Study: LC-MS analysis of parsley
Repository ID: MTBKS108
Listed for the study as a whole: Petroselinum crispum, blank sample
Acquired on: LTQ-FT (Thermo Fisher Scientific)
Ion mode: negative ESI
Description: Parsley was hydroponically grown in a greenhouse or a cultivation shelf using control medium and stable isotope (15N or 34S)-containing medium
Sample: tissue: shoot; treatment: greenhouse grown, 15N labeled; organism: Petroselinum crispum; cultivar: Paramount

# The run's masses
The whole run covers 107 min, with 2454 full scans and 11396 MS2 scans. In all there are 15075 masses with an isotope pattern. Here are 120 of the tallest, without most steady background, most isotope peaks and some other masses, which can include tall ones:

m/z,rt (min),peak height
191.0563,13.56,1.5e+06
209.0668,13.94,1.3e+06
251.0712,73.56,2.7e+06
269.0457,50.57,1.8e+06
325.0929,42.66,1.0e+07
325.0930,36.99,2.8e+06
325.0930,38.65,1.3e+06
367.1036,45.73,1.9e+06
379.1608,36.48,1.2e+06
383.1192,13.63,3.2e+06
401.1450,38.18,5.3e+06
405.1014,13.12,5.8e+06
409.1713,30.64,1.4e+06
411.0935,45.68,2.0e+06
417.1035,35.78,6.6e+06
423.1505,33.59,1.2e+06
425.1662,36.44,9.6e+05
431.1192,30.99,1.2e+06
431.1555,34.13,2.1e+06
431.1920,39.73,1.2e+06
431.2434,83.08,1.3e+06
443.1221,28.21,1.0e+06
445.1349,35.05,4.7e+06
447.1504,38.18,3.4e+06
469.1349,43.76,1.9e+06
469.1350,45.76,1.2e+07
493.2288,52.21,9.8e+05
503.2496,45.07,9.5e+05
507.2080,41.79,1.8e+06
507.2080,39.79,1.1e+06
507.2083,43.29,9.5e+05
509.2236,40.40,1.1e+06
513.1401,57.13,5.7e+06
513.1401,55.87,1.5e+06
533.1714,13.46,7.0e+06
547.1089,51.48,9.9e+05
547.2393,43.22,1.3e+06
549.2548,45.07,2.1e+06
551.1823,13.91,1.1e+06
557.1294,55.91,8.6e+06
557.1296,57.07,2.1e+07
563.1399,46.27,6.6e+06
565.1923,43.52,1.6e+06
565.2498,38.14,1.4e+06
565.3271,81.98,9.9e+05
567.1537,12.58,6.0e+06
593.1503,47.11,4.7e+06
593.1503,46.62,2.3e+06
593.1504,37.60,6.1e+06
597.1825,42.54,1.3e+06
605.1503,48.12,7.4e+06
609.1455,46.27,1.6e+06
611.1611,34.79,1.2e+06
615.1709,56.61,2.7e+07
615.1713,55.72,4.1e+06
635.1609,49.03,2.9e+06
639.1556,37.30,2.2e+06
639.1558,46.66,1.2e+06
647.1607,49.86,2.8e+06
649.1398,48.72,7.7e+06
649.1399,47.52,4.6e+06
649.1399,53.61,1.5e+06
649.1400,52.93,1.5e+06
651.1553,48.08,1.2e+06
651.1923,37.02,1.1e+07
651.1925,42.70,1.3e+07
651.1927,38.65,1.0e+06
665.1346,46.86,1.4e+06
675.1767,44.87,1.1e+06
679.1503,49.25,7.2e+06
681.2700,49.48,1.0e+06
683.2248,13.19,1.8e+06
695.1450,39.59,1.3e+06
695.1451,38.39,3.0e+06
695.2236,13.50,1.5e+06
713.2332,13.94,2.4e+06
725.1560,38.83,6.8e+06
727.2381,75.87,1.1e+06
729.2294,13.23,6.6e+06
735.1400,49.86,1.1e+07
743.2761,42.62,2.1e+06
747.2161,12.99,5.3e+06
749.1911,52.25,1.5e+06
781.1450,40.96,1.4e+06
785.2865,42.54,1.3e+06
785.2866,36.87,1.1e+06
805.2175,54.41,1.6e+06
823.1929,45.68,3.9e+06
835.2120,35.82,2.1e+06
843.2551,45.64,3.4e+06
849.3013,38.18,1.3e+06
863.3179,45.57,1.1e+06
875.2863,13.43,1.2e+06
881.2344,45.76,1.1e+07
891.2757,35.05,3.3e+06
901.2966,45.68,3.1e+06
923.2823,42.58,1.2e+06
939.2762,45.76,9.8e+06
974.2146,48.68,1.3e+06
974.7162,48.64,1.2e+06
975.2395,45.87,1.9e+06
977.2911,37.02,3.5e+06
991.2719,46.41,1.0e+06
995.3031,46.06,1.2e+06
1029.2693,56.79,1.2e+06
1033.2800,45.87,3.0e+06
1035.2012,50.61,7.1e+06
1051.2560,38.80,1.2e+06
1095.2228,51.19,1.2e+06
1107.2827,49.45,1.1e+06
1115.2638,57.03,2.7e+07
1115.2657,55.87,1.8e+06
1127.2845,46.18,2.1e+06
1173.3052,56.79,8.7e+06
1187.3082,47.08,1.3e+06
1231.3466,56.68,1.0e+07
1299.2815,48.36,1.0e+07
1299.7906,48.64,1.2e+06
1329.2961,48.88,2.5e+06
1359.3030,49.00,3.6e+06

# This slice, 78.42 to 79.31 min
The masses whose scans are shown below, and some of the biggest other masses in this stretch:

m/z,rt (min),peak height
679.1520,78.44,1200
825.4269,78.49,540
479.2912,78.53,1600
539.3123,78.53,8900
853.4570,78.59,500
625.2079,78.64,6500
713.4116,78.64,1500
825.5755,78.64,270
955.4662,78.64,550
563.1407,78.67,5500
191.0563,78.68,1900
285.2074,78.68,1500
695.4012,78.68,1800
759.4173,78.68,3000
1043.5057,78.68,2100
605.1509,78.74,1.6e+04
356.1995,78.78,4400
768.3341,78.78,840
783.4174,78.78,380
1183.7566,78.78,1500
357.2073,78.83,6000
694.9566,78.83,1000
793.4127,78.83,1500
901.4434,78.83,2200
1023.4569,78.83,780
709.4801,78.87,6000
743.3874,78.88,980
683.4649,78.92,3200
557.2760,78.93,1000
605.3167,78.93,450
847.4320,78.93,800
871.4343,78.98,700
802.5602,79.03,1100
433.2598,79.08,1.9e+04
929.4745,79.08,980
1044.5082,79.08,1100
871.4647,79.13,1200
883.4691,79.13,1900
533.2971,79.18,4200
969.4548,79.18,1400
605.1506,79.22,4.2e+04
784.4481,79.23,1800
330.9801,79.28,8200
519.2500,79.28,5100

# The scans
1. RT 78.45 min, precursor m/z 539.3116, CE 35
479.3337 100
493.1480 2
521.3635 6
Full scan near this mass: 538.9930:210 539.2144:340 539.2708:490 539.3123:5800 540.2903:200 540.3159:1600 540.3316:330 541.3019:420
Best ion formula, uncertain: C31H43N2O6-. A better scan would help confirm this. Some main peaks are unassigned, so the spectrum may be mixed.

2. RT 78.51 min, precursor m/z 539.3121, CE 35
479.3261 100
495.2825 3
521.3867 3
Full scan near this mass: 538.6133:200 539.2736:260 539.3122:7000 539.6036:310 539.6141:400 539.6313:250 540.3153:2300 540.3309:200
Best ion formula, uncertain: C31H43N2O6-. A better scan would help confirm this.

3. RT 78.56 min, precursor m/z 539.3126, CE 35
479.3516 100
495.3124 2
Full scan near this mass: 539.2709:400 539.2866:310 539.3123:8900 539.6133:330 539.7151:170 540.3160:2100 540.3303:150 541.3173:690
Best ion formula, uncertain: C31H43N2O6-. A better scan would help confirm this. Some main peaks are unassigned, so the spectrum may be mixed.

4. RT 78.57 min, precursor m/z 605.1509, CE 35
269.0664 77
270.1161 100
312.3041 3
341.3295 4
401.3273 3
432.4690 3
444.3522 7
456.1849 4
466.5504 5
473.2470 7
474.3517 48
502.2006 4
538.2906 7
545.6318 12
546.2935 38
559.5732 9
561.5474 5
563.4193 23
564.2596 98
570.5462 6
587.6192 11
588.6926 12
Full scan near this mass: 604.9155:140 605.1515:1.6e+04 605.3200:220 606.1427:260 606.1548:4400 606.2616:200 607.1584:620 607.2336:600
Best ion formula, uncertain: C28H29O15-. Some main peaks are unassigned, so the spectrum may be mixed.

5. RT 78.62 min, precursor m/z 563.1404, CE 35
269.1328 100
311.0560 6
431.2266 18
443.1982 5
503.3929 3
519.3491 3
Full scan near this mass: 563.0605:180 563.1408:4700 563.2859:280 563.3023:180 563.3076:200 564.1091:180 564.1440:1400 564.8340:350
Best ion formula, uncertain: C26H27O14-. A better scan would help confirm this.
Peak formulas, by exact mass:
- 269.1328 C21H17-
- 311.0560 C17H11O6-
Candidates for C25H26O12 [M+HCOO]-, with the chance of each:
- 6'-Malonyl-3-Glu Medicarpin (NMR), COc1ccc2c(c1)OC1c3ccc(OC4OC(COC(=O)CC(=O)O)C(O)C(O)C4O)cc3OCC21: 12%
- not listed: 88%

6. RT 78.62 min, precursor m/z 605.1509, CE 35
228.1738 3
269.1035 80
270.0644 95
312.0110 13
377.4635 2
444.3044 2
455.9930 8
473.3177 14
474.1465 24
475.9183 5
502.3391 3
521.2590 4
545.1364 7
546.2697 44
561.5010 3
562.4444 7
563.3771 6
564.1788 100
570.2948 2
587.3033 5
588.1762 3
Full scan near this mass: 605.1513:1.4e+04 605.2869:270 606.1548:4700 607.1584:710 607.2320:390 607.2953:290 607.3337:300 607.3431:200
Best ion formula, uncertain: C28H29O15-. A better scan would help confirm this. Some main peaks are unassigned, so the spectrum may be mixed.

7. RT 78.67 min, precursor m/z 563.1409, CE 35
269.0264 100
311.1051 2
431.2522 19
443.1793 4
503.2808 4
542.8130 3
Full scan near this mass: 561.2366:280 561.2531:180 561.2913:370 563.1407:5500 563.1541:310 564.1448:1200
Best ion formula, uncertain: C26H27O14-. A better scan would help confirm this.

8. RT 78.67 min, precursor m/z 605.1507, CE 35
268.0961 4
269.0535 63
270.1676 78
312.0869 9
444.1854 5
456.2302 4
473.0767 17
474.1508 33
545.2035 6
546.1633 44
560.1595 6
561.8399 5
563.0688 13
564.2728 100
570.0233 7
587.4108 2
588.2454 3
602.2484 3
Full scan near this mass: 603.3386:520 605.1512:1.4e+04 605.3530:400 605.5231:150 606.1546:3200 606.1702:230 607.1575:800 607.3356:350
The ion is C28H29O15-. A better scan would help confirm this. Some main peaks are unassigned, so the spectrum may be mixed.

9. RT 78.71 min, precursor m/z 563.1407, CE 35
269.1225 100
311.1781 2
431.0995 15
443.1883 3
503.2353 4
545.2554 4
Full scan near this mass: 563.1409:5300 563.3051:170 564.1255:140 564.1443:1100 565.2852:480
Best ion formula, uncertain: C26H27O14-. A better scan would help confirm this.

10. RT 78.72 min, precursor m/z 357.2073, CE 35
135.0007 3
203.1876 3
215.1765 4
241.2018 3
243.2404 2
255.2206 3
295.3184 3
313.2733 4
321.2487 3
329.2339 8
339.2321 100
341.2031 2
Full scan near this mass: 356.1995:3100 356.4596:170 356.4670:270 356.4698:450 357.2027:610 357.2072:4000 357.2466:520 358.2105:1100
Best ion formula, uncertain: C22H29O4-. A better scan would help confirm this. Some main peaks are unassigned, so the spectrum may be mixed.

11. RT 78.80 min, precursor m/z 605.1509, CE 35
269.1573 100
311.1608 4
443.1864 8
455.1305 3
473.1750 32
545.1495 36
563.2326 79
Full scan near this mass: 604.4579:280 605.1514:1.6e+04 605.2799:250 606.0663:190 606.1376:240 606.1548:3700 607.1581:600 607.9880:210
Best ion formula, uncertain: C28H29O15-. A better scan would help confirm this.

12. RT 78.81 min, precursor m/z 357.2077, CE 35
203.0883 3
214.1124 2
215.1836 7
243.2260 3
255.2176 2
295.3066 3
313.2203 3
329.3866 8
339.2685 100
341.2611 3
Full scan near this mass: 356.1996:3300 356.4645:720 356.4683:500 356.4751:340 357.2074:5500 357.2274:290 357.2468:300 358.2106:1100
Best ion formula, uncertain: C22H29O4-. A better scan would help confirm this. Some main peaks are unassigned, so the spectrum may be mixed.

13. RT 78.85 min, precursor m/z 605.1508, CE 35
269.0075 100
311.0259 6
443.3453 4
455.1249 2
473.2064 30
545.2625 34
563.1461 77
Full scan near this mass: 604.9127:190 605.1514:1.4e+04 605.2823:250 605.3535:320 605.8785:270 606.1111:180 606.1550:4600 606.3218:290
Best ion formula, uncertain: C28H29O15-. A better scan would help confirm this.

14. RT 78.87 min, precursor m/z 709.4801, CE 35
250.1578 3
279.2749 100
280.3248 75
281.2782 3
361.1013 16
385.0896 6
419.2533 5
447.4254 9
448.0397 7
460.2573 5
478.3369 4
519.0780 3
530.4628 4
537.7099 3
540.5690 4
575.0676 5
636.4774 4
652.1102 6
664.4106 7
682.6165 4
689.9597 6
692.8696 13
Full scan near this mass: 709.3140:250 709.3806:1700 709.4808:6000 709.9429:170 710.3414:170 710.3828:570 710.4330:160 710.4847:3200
Best ion formula, uncertain: C40H70O8P-. A better scan would help confirm this. Some main peaks are unassigned, so the spectrum may be mixed.

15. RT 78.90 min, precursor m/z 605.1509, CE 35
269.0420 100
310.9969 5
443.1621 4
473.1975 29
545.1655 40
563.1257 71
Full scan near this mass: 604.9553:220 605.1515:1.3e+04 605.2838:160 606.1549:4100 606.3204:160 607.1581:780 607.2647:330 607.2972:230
Best ion formula, uncertain: C28H29O15-. A better scan would help confirm this.

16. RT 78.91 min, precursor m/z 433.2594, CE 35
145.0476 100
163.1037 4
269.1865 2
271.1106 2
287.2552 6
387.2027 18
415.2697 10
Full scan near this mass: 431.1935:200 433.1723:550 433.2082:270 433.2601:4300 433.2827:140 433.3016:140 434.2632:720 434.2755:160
Best ion formula, uncertain: C25H37O6-. A better scan would help confirm this. Some main peaks are unassigned, so the spectrum may be mixed.

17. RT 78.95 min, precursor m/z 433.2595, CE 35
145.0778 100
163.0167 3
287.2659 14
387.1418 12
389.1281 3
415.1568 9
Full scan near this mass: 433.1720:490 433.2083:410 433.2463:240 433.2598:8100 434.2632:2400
Best ion formula, uncertain: C25H37O6-. A better scan would help confirm this. Some main peaks are unassigned, so the spectrum may be mixed.

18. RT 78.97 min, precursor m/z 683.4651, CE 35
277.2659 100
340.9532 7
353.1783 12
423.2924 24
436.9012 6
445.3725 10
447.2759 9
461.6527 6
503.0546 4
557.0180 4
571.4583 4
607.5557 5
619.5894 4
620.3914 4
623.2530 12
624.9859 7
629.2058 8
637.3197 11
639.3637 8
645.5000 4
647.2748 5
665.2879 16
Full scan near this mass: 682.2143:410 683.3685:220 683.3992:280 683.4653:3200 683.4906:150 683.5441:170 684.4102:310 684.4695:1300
Candidate ion formulas, none certain: C40H63N2O7- 0.18. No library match.

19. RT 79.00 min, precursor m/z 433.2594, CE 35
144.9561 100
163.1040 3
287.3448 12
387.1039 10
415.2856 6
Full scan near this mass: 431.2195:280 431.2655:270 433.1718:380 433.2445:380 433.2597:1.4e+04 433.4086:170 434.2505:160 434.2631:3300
Best ion formula, uncertain: C25H37O6-. A better scan would help confirm this. Some main peaks are unassigned, so the spectrum may be mixed.

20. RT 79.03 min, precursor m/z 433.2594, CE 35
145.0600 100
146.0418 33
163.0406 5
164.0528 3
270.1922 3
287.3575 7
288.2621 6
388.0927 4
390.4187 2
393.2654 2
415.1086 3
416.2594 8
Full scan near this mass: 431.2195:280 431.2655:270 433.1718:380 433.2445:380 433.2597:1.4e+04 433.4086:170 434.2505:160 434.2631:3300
Best ion formula, uncertain: C25H37O6-. A better scan would help confirm this. Some main peaks are unassigned, so the spectrum may be mixed.

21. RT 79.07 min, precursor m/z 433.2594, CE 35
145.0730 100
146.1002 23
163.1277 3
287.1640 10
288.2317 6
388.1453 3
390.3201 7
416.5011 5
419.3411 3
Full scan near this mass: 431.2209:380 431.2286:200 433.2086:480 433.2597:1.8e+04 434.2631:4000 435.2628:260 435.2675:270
Best ion formula, uncertain: C25H37O6-. A better scan would help confirm this.

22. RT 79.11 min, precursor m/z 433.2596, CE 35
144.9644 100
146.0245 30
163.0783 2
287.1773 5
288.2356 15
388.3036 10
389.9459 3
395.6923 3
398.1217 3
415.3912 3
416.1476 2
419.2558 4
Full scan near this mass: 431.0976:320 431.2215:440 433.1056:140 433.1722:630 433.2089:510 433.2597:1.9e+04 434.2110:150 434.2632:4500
Best ion formula, uncertain: C25H37O6-. A better scan would help confirm this. Some main peaks are unassigned, so the spectrum may be mixed.

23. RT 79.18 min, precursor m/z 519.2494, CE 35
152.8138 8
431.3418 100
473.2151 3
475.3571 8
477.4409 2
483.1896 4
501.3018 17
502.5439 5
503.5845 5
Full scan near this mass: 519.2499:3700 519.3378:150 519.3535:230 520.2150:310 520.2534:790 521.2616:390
Best ion formula, uncertain: C22H45ClO9P-. Another ion of the same compound would help confirm this. Some main peaks are unassigned, so the spectrum may be mixed.

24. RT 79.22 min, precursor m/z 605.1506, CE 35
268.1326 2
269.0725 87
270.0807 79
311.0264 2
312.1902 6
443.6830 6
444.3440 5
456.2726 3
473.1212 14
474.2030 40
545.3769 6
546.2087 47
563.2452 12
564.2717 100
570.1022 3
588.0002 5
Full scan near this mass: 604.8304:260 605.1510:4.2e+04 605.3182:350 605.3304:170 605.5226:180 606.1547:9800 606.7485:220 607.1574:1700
Best ion formula, uncertain: C28H29O15-. A better scan would help confirm this. Some main peaks are unassigned, so the spectrum may be mixed.

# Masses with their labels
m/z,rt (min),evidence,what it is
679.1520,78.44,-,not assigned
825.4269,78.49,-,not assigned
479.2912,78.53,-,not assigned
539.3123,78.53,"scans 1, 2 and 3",tentatively C31H43N2O6- (the spectrum may be mixed)
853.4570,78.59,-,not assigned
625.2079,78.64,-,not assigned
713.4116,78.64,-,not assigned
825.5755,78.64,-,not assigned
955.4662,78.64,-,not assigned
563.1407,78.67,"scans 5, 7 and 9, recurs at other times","tentatively C26H27O14- (perhaps background, or a peak's tail)"
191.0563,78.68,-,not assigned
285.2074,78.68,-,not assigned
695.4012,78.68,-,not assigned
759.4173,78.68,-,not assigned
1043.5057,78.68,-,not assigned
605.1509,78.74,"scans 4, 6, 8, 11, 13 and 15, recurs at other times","tentatively C28H29O15- (the spectrum may be mixed) (perhaps background, or a peak's tail)"
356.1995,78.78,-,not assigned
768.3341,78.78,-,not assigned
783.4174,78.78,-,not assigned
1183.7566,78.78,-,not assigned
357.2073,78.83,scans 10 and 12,tentatively C22H29O4- (the spectrum may be mixed)
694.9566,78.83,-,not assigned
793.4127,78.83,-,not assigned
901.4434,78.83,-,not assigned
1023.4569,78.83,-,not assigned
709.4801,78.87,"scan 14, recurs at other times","tentatively C40H70O8P- (the spectrum may be mixed) (perhaps background, or a peak's tail)"
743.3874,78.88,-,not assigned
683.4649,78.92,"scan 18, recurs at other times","not assigned (perhaps background, or a peak's tail)"
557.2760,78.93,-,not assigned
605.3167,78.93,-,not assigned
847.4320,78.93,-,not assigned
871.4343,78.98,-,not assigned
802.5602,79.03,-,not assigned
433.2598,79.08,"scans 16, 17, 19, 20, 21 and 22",tentatively C25H37O6- (the spectrum may be mixed)
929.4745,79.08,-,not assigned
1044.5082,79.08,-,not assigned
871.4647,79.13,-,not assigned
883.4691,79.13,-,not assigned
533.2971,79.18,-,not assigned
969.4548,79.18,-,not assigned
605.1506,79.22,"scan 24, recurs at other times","tentatively C28H29O15- (the spectrum may be mixed) (perhaps background, or a peak's tail)"
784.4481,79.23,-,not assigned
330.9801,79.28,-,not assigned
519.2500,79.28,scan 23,tentatively C22H45ClO9P- (the spectrum may be mixed)